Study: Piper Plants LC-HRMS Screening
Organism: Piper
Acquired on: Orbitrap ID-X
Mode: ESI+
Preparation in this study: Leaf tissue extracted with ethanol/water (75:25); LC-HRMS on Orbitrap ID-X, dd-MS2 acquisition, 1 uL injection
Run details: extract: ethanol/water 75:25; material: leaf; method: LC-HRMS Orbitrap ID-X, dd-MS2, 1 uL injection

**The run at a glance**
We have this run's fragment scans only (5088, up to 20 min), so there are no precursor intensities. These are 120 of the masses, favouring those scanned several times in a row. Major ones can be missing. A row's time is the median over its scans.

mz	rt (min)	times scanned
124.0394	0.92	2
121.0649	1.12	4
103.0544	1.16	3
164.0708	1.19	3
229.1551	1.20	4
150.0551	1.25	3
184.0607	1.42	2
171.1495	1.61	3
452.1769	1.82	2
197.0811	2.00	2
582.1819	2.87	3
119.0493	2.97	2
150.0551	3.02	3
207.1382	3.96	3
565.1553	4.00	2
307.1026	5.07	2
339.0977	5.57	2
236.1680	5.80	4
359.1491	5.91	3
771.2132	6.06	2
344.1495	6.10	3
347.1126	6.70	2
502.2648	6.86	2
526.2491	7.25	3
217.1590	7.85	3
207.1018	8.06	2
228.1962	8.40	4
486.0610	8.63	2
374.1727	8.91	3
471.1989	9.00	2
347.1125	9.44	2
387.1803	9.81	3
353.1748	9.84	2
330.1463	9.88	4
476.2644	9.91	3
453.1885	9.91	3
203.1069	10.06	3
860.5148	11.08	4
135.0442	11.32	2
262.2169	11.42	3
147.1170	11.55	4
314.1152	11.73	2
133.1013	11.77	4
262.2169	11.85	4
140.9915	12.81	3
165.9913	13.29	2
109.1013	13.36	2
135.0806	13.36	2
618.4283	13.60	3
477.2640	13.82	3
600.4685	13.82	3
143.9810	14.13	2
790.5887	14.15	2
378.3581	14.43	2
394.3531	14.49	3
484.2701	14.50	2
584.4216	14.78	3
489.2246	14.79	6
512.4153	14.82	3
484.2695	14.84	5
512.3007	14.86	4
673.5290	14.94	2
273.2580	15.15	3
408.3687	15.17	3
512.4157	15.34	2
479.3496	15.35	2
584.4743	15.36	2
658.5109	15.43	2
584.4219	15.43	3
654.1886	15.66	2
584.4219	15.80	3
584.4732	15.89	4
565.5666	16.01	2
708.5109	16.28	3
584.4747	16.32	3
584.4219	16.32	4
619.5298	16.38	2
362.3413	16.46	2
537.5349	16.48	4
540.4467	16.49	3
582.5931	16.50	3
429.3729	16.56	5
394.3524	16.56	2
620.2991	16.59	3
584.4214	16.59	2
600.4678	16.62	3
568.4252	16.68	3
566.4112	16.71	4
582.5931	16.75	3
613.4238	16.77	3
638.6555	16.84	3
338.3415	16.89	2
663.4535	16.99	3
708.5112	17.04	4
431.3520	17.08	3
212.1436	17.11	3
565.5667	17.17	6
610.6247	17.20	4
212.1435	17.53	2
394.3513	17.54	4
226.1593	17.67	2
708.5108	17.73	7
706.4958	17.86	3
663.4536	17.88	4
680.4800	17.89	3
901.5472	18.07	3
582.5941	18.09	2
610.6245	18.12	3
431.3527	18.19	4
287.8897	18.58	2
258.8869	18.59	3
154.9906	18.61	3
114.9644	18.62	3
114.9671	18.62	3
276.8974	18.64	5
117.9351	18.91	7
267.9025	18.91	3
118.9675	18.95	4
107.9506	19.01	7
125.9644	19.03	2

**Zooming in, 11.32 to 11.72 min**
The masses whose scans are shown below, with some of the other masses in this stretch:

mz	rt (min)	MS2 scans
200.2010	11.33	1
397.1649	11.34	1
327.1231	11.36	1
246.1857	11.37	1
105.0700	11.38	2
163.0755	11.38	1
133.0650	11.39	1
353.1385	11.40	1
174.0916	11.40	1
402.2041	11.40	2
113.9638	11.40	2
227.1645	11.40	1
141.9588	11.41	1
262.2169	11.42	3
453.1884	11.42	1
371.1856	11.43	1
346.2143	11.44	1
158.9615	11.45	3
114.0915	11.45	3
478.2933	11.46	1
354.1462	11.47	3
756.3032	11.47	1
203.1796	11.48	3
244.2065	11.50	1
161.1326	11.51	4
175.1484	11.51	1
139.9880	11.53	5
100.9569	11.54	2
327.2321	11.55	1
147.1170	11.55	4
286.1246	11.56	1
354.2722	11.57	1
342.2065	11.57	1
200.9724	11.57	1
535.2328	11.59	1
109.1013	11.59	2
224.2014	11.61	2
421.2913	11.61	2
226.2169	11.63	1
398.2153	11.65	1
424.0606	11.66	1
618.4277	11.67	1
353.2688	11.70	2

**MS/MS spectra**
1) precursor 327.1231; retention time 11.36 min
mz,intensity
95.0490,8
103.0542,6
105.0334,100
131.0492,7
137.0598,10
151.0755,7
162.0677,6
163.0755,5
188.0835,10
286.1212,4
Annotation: Composition C19H19O5+; not identified further.
Peak assignments: 188.0835 C12H12O2+• | 163.0755 C10H11O2+ | 151.0755 C9H11O2+ | 137.0598 C8H9O2+ | 131.0492 C9H7O+ | 105.0334 C7H5O+ | 103.0542 C8H7+ | 95.0490 C6H7O+
Chance of each structure for C19H18O5 [M+H]+: [3-(benzoyloxymethyl)oxetan-3-yl]methyl benzoate, O=C(OCC1(COC(=O)c2ccccc2)COC1)c1ccccc1: 6% | [(2S,4R)-4-benzoyloxyoxolan-2-yl]methyl benzoate, O=C(OCC1CC(OC(=O)c2ccccc2)CO1)c1ccccc1: 5% | none of these: 89%

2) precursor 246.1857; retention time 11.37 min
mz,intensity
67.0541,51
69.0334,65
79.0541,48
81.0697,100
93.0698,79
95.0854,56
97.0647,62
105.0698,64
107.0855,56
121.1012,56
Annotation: Tentative composition C16H24NO+.
Peak assignments: 121.1012 C9H13+ | 107.0855 C8H11+ | 105.0698 C8H9+ | 97.0647 C6H9O+ | 95.0854 C7H11+ | 93.0698 C7H9+ | 81.0697 C6H9+ | 79.0541 C6H7+ | 69.0334 C4H5O+ | 67.0541 C5H7+

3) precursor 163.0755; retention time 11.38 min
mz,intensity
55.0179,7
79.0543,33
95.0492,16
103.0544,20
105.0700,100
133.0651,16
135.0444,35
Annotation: Composition C10H11O2+; not identified further.
Peak assignments: 135.0444 C8H7O2+ (loss of C2H4) | 133.0651 C9H9O+ (loss of CH2O) | 105.0700 C8H9+ (loss of C2H2O2) | 103.0544 C8H7+ (loss of C2H4O2) | 95.0492 C6H7O+ (loss of C4H4O) | 79.0543 C6H7+ (loss of C4H4O2) | 55.0179 C3H3O+

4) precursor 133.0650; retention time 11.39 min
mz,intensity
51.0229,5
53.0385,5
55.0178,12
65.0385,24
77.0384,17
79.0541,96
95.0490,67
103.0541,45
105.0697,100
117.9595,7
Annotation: Composition C9H9O+; not identified further.
Peak assignments: 105.0697 C8H9+ (loss of CO) | 103.0541 C8H7+ (loss of CH2O) | 95.0490 C6H7O+ (loss of C3H2) | 79.0541 C6H7+ (loss of C3H2O) | 77.0384 C6H5+ (loss of C3H4O) | 65.0385 C5H5+ (loss of C4H4O) | 55.0178 C3H3O+ (loss of C6H6) | 53.0385 C4H5+ (loss of C5H4O) | 51.0229 C4H3+ (loss of C5H6O)

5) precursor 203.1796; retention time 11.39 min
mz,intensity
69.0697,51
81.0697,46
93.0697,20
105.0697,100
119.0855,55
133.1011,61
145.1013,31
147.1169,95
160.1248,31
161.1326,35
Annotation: Composition C15H23+; not identified further.
Peak assignments: 161.1326 C12H17+ (loss of C3H6) | 160.1248 C12H16+• | 147.1169 C11H15+ (loss of C4H8) | 145.1013 C11H13+ (loss of C4H10) | 133.1011 C10H13+ (loss of C5H10) | 119.0855 C9H11+ (loss of C6H12) | 105.0697 C8H9+ (loss of C7H14) | 93.0697 C7H9+ | 81.0697 C6H9+ | 69.0697 C5H9+

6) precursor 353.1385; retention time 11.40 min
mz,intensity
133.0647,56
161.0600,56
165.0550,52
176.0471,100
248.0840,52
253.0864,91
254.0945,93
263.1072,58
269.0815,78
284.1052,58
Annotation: Likely formula C21H20O5 ([M+H]+, ion C21H21O5+).
Peak assignments: 269.0815 C16H13O4+ (loss of C5H8O) | 263.1072 C18H15O2+ (loss of C3H6O3) | 254.0945 C16H14O3+• | 253.0864 C16H13O3+ | 248.0840 C17H12O2+• | 176.0471 C10H8O3+• | 165.0550 C9H9O3+ | 161.0600 C10H9O2+ | 133.0647 C9H9O+

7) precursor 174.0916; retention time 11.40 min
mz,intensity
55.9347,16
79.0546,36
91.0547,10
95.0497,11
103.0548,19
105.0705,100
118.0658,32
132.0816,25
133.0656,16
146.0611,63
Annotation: Likely formula C11H11NO ([M+H]+, ion C11H12NO+).
Peak assignments: 133.0656 C9H9O+ (loss of C2H3N) | 132.0816 C9H10N+ (loss of C2H2O) | 118.0658 C8H8N+ (loss of C3H4O) | 105.0705 C8H9+ (loss of C3H3NO) | 103.0548 C8H7+ (loss of C3H5NO) | 95.0497 C6H7O+ (loss of C5H5N) | 91.0547 C7H7+ (loss of C4H5NO) | 79.0546 C6H7+ (loss of C5H5NO)

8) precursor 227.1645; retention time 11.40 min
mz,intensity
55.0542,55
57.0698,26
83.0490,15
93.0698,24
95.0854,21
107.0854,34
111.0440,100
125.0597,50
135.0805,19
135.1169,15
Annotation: Likely formula C13H22O3 ([M+H]+, ion C13H23O3+).
Peak assignments: 135.1169 C10H15+ (loss of C3H8O3) | 125.0597 C7H9O2+ | 111.0440 C6H7O2+ | 107.0854 C8H11+ | 95.0854 C7H11+ | 93.0698 C7H9+ | 83.0490 C5H7O+ | 57.0698 C4H9+ | 55.0542 C4H7+

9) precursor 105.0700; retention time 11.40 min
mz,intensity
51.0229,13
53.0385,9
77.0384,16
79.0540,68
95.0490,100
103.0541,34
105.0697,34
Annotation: Composition C8H9+; not identified further.

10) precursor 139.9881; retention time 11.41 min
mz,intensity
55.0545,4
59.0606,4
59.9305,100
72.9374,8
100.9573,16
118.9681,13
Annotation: Reads as inorganic or metal-containing ion.

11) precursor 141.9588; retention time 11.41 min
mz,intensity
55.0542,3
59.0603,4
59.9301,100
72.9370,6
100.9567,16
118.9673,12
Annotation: Reads as inorganic or metal-containing ion.

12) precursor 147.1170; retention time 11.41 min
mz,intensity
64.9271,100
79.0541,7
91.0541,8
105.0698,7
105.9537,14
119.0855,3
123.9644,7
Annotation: Composition C11H15+; not identified further. Some main peaks are unassigned, so the spectrum may be mixed.

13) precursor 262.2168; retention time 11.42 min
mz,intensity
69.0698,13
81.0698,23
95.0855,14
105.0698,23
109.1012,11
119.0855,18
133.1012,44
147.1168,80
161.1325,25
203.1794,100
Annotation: Composition C17H28NO+; not identified further.
Peak assignments: 203.1794 C15H23+ (loss of C2H5NO) | 161.1325 C12H17+ | 147.1168 C11H15+ | 133.1012 C10H13+ | 119.0855 C9H11+ | 109.1012 C8H13+ | 105.0698 C8H9+ | 95.0855 C7H11+ | 81.0698 C6H9+ | 69.0698 C5H9+

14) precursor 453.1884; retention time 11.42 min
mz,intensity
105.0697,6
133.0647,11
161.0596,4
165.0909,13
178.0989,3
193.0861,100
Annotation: Level 2: 2-(4-Allyl-2,6-dimethoxyphenoxy)-1-(3,4-dimethoxyphenyl)propyl acetate | C24H30O7 | [M+Na]+ | c1c(C(OC(C)=O)C(C)Oc2c(OC)cc(CC=C)cc2OC)ccc(OC)c1OC.
Peak assignments: 193.0861 C11H13O3+ (piece *Oc1c(OC)cc(CC=C)cc1OC) | 165.0909 C10H13O2+ | 161.0596 C10H9O2+ | 133.0647 C9H9O+ | 105.0697 C8H9+

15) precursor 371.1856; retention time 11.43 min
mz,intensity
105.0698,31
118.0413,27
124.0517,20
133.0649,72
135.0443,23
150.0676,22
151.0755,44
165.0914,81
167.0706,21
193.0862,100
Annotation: [M+H-H2O]+ of C22H28O6; best candidate, uncertain: C=CCc1cc(OC)c(OC(C)C(O)c2ccc(OC)c(OC)c2)c(OC)c1.
Peak assignments: 193.0862 C11H13O3+ | 167.0706 C9H11O3+ | 165.0914 C10H13O2+ | 151.0755 C9H11O2+ | 150.0676 C9H10O2+• | 135.0443 C8H7O2+ | 133.0649 C9H9O+ | 124.0517 C7H8O2+• | 118.0413 C8H6O+• | 105.0698 C8H9+
Chance of each structure for C22H28O6 [M+H-H2O]+: C=CCc1cc(OC)c(OC(C)C(O)c2ccc(OC)c(OC)c2)c(OC)c1: 52% | C=CCc1cc(OC)c(OC(C)C(OC)c2ccc(O)c(OC)c2)c(OC)c1: 11% | none of these: 37%

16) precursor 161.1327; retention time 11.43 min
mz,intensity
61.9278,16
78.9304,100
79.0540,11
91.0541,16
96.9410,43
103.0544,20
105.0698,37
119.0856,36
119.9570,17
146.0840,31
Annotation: Tentative composition C12H17+. Some main peaks are unassigned, so the spectrum may be mixed.

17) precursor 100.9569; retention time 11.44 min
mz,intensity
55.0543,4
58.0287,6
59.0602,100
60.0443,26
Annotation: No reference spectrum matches. Formula: undetermined.

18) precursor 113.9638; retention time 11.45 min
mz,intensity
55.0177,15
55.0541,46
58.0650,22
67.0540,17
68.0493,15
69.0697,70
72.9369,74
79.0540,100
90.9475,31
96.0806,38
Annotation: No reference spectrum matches. Formula: undetermined.

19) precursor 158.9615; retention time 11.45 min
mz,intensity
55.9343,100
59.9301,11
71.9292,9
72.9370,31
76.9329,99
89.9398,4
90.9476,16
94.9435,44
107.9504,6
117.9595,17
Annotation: Reads as salt cluster ion.

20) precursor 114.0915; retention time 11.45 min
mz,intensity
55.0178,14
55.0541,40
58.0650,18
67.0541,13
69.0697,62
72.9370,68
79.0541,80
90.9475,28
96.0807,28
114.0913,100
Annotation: Likely formula C6H11NO ([M+H]+, ion C6H12NO+).
Peak assignments: 114.0913 C6H12NO+ (precursor) | 96.0807 C6H10N+ (loss of H2O) | 79.0541 C6H7+ (loss of H2O + NH3) | 69.0697 C5H9+ (loss of CH3NO) | 67.0541 C5H7+ (loss of CH5NO) | 58.0650 C3H8N+ (loss of C3H4O) | 55.0541 C4H7+ (loss of C2H5NO) | 55.0178 C3H3O+ (loss of C3H9N)
Chance of each structure: Caprolactam, OC1=NCCCCC1 as [M+H]+: 12% | Aminocaproic acid, NCCCCCC(=O)O as [M+H-H2O]+: 4% | Leucine, CC(C)CC(N)C(=O)O as [M+H-H2O]+: 4% | 3-iminohexan-2-one, CCCC(=N)C(C)=O as [M+H]+: 3% | none of these: 77%

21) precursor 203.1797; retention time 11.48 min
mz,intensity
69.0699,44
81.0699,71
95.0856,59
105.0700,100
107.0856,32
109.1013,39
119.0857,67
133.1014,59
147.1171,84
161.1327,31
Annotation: Composition C15H23+; not identified further.
Peak assignments: 161.1327 C12H17+ (loss of C3H6) | 147.1171 C11H15+ (loss of C4H8) | 133.1014 C10H13+ (loss of C5H10) | 119.0857 C9H11+ (loss of C6H12) | 109.1013 C8H13+ (loss of C7H10) | 107.0856 C8H11+ (loss of C7H12) | 105.0700 C8H9+ (loss of C7H14) | 95.0856 C7H11+ | 81.0699 C6H9+ | 69.0699 C5H9+

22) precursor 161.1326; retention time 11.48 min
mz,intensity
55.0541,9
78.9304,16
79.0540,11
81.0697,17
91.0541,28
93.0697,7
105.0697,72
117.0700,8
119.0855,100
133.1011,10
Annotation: Composition C12H17+; not identified further.
Peak assignments: 133.1011 C10H13+ (loss of C2H4) | 119.0855 C9H11+ (loss of C3H6) | 117.0700 C9H9+ (loss of C3H8) | 105.0697 C8H9+ (loss of C4H8) | 93.0697 C7H9+ (loss of C5H8) | 91.0541 C7H7+ (loss of C5H10) | 81.0697 C6H9+ (loss of C6H8) | 79.0540 C6H7+ (loss of C6H10) | 55.0541 C4H7+

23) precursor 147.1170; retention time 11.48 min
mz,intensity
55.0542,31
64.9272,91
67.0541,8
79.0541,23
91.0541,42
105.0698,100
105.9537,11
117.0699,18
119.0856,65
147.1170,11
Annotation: Composition C11H15+; not identified further.
Peak assignments: 147.1170 C11H15+ (precursor) | 119.0856 C9H11+ (loss of C2H4) | 117.0699 C9H9+ (loss of C2H6) | 105.0698 C8H9+ (loss of C3H6) | 91.0541 C7H7+ (loss of C4H8) | 79.0541 C6H7+ (loss of C5H8) | 67.0541 C5H7+ (loss of C6H8) | 55.0542 C4H7+ (loss of C7H8)

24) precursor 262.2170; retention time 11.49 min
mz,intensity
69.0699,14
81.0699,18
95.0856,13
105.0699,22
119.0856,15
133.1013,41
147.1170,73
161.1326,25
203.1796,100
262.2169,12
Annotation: Composition C17H28NO+; not identified further.
Peak assignments: 262.2169 C17H28NO+ (precursor) | 203.1796 C15H23+ (loss of C2H5NO) | 161.1326 C12H17+ | 147.1170 C11H15+ | 133.1013 C10H13+ | 119.0856 C9H11+ | 105.0699 C8H9+ | 95.0856 C7H11+ | 81.0699 C6H9+ | 69.0699 C5H9+

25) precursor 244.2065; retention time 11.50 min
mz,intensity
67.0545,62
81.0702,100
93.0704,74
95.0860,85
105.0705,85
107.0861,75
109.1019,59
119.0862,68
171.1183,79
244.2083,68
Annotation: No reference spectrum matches. Formula: undetermined. Small ions: 95.0860 C7H11+, 81.0702 C6H9+, 67.0545 C5H7+.

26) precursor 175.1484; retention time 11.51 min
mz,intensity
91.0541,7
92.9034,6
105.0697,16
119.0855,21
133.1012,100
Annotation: Composition C13H19+; not identified further.
Peak assignments: 133.1012 C10H13+ (loss of C3H6) | 119.0855 C9H11+ (loss of C4H8) | 105.0697 C8H9+ (loss of C5H10) | 91.0541 C7H7+ (loss of C6H12)

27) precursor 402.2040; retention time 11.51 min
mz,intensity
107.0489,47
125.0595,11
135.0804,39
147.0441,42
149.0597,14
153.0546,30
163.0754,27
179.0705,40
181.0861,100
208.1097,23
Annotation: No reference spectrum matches. Tentative formulas, best first: C19H33NO6P+, score 0.14. Small ions: 153.0546 C8H9O3+, 135.0804 C9H11O+, 125.0595 C7H9O2+, 107.0489 C7H7O+.

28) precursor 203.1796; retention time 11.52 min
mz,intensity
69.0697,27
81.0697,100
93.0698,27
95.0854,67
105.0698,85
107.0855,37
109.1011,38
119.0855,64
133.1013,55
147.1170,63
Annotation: Composition C15H23+; not identified further.
Peak assignments: 147.1170 C11H15+ (loss of C4H8) | 133.1013 C10H13+ (loss of C5H10) | 119.0855 C9H11+ (loss of C6H12) | 109.1011 C8H13+ (loss of C7H10) | 107.0855 C8H11+ (loss of C7H12) | 105.0698 C8H9+ (loss of C7H14) | 95.0854 C7H11+ | 93.0698 C7H9+ | 81.0697 C6H9+ | 69.0697 C5H9+

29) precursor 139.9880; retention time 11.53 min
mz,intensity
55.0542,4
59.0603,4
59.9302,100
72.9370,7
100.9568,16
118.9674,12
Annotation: Reads as inorganic or metal-containing ion.

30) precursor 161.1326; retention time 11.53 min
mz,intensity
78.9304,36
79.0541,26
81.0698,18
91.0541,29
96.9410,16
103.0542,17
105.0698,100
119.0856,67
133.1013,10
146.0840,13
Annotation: Composition C12H17+; not identified further.
Peak assignments: 133.1013 C10H13+ (loss of C2H4) | 119.0856 C9H11+ (loss of C3H6) | 105.0698 C8H9+ (loss of C4H8) | 103.0542 C8H7+ (loss of C4H10) | 91.0541 C7H7+ (loss of C5H10) | 81.0698 C6H9+ (loss of C6H8) | 79.0541 C6H7+ (loss of C6H10)

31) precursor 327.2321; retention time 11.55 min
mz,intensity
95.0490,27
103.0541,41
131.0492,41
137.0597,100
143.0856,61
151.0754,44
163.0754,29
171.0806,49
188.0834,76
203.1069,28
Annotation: Tentative composition C22H31O2+.
Peak assignments: 203.1069 C13H15O2+ | 188.0834 C12H12O2+• | 171.0806 C12H11O+ | 163.0754 C10H11O2+ | 151.0754 C9H11O2+ | 143.0856 C11H11+ | 137.0597 C8H9O2+ | 131.0492 C9H7O+ | 103.0541 C8H7+ | 95.0490 C6H7O+

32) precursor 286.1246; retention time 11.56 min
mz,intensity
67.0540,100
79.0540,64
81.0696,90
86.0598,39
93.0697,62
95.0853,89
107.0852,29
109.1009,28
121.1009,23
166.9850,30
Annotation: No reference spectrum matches. Formula: undetermined. Small ions: 121.1009 C9H13+, 109.1009 C8H13+, 107.0852 C8H11+, 95.0853 C7H11+, 93.0697 C7H9+, 86.0598 C4H8NO+, 81.0696 C6H9+, 79.0540 C6H7+, 67.0540 C5H7+.

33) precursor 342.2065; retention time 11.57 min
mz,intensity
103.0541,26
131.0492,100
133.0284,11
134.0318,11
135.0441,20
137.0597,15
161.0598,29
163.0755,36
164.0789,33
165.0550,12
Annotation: Tentative composition C21H28NO3+.
Peak assignments: 165.0550 C9H9O3+ | 163.0755 C10H11O2+ | 161.0598 C10H9O2+ | 137.0597 C8H9O2+ | 135.0441 C8H7O2+ | 133.0284 C8H5O2+ | 131.0492 C9H7O+ | 103.0541 C8H7+

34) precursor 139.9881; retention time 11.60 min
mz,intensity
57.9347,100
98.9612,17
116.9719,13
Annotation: Reads as inorganic or metal-containing ion.

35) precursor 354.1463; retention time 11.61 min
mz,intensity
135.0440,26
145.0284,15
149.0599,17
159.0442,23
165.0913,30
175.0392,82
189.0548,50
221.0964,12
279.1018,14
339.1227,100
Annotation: Reads as calcium adduct ion (CaC15H26N2O5+).

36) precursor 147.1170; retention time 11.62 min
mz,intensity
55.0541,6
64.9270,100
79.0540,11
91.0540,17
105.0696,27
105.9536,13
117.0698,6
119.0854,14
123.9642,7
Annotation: Composition C11H15+; not identified further. Some main peaks are unassigned, so the spectrum may be mixed.

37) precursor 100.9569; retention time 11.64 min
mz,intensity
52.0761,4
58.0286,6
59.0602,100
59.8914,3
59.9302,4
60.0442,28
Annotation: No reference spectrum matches. Formula: undetermined.

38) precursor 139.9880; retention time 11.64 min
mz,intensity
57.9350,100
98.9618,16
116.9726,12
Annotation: Reads as inorganic or metal-containing ion.

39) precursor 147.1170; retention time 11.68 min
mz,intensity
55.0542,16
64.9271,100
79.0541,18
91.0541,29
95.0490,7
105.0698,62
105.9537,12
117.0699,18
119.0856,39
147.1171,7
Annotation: Composition C11H15+; not identified further.
Peak assignments: 147.1171 C11H15+ (precursor) | 119.0856 C9H11+ (loss of C2H4) | 117.0699 C9H9+ (loss of C2H6) | 105.0698 C8H9+ (loss of C3H6) | 91.0541 C7H7+ (loss of C4H8) | 79.0541 C6H7+ (loss of C5H8) | 55.0542 C4H7+ (loss of C7H8)

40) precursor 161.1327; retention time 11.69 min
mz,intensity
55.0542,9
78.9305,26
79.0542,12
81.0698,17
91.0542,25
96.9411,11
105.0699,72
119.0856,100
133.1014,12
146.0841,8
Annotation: Tentative composition C12H17+.
Peak assignments: 133.1014 C10H13+ (loss of C2H4) | 119.0856 C9H11+ (loss of C3H6) | 105.0699 C8H9+ (loss of C4H8) | 91.0542 C7H7+ (loss of C5H10) | 81.0698 C6H9+ (loss of C6H8) | 79.0542 C6H7+ (loss of C6H10) | 55.0542 C4H7+
Chance of each structure for C12H18O [M+H-H2O]+: 1-ethenyl-2-methyl-5-prop-1-en-2-ylcyclohex-2-en-1-ol, C=CC1(O)CC(C(=C)C)CC=C1C: 10% | CC1(C)C2CC=C(C3(O)CC3)C1C2: 10% | 3-(6,6-dimethyl-2-bicyclo[3.1.1]hept-2-enyl)prop-2-en-1-ol, CC1(C)C2CC=C(C=CCO)C1C2: 3% | none of these: 77%

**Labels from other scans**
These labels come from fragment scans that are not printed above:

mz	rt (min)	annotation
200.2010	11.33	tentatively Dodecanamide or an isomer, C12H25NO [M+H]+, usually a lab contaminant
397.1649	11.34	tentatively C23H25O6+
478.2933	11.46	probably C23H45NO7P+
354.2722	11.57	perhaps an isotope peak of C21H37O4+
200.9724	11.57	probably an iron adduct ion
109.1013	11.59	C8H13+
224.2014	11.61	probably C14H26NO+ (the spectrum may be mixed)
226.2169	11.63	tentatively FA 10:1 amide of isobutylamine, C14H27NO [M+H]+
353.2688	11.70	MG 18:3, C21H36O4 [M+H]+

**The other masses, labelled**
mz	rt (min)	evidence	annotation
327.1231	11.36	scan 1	C19H19O5+
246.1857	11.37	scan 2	tentatively C16H24NO+
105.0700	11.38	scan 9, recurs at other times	probably C8H9+ (perhaps background, or a peak's tail)
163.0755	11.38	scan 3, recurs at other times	C10H11O2+ (perhaps background, or a peak's tail)
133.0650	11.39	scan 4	C9H9O+
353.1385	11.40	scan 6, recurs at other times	probably C21H20O5 [M+H]+ (perhaps background, or a peak's tail)
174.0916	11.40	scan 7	probably C11H11NO [M+H]+
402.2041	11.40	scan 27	no label
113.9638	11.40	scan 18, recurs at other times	no label (perhaps background, or a peak's tail)
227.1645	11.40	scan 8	probably C13H22O3 [M+H]+
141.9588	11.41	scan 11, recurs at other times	probably an inorganic or metal-containing ion (perhaps background, or a peak's tail)
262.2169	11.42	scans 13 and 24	C17H28NO+
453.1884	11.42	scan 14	putatively 2-(4-Allyl-2,6-dimethoxyphenoxy)-1-(3,4-dimethoxyphenyl)propyl acetate, C24H30O7 [M+Na]+
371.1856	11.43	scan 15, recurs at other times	tentatively C=CCc1cc(OC)c(OC(C)C(O)c2ccc(OC)c(OC)c2)c(OC)c1, C22H28O6 [M+H-H2O]+ (perhaps background, or a peak's tail)
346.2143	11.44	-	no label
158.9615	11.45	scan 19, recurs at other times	probably a salt cluster ion (perhaps background, or a peak's tail)
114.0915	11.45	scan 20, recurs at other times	probably C6H11NO [M+H]+ (perhaps background, or a peak's tail)
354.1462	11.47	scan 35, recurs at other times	probably a calcium adduct ion (perhaps background, or a peak's tail)
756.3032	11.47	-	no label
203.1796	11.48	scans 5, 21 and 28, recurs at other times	C15H23+ (perhaps background, or a peak's tail)
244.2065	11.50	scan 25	no label
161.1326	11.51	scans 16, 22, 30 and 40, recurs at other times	tentatively C12H17+ (the spectrum may be mixed) (perhaps background, or a peak's tail)
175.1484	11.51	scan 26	C13H19+
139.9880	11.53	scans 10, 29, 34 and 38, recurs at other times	probably an inorganic or metal-containing ion (perhaps background, or a peak's tail)
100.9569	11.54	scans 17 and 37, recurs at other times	no label (perhaps background, or a peak's tail)
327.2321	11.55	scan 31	tentatively C22H31O2+
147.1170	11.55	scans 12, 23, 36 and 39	probably C11H15+ (the spectrum may be mixed)
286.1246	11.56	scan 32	no label
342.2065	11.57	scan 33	tentatively C21H28NO3+
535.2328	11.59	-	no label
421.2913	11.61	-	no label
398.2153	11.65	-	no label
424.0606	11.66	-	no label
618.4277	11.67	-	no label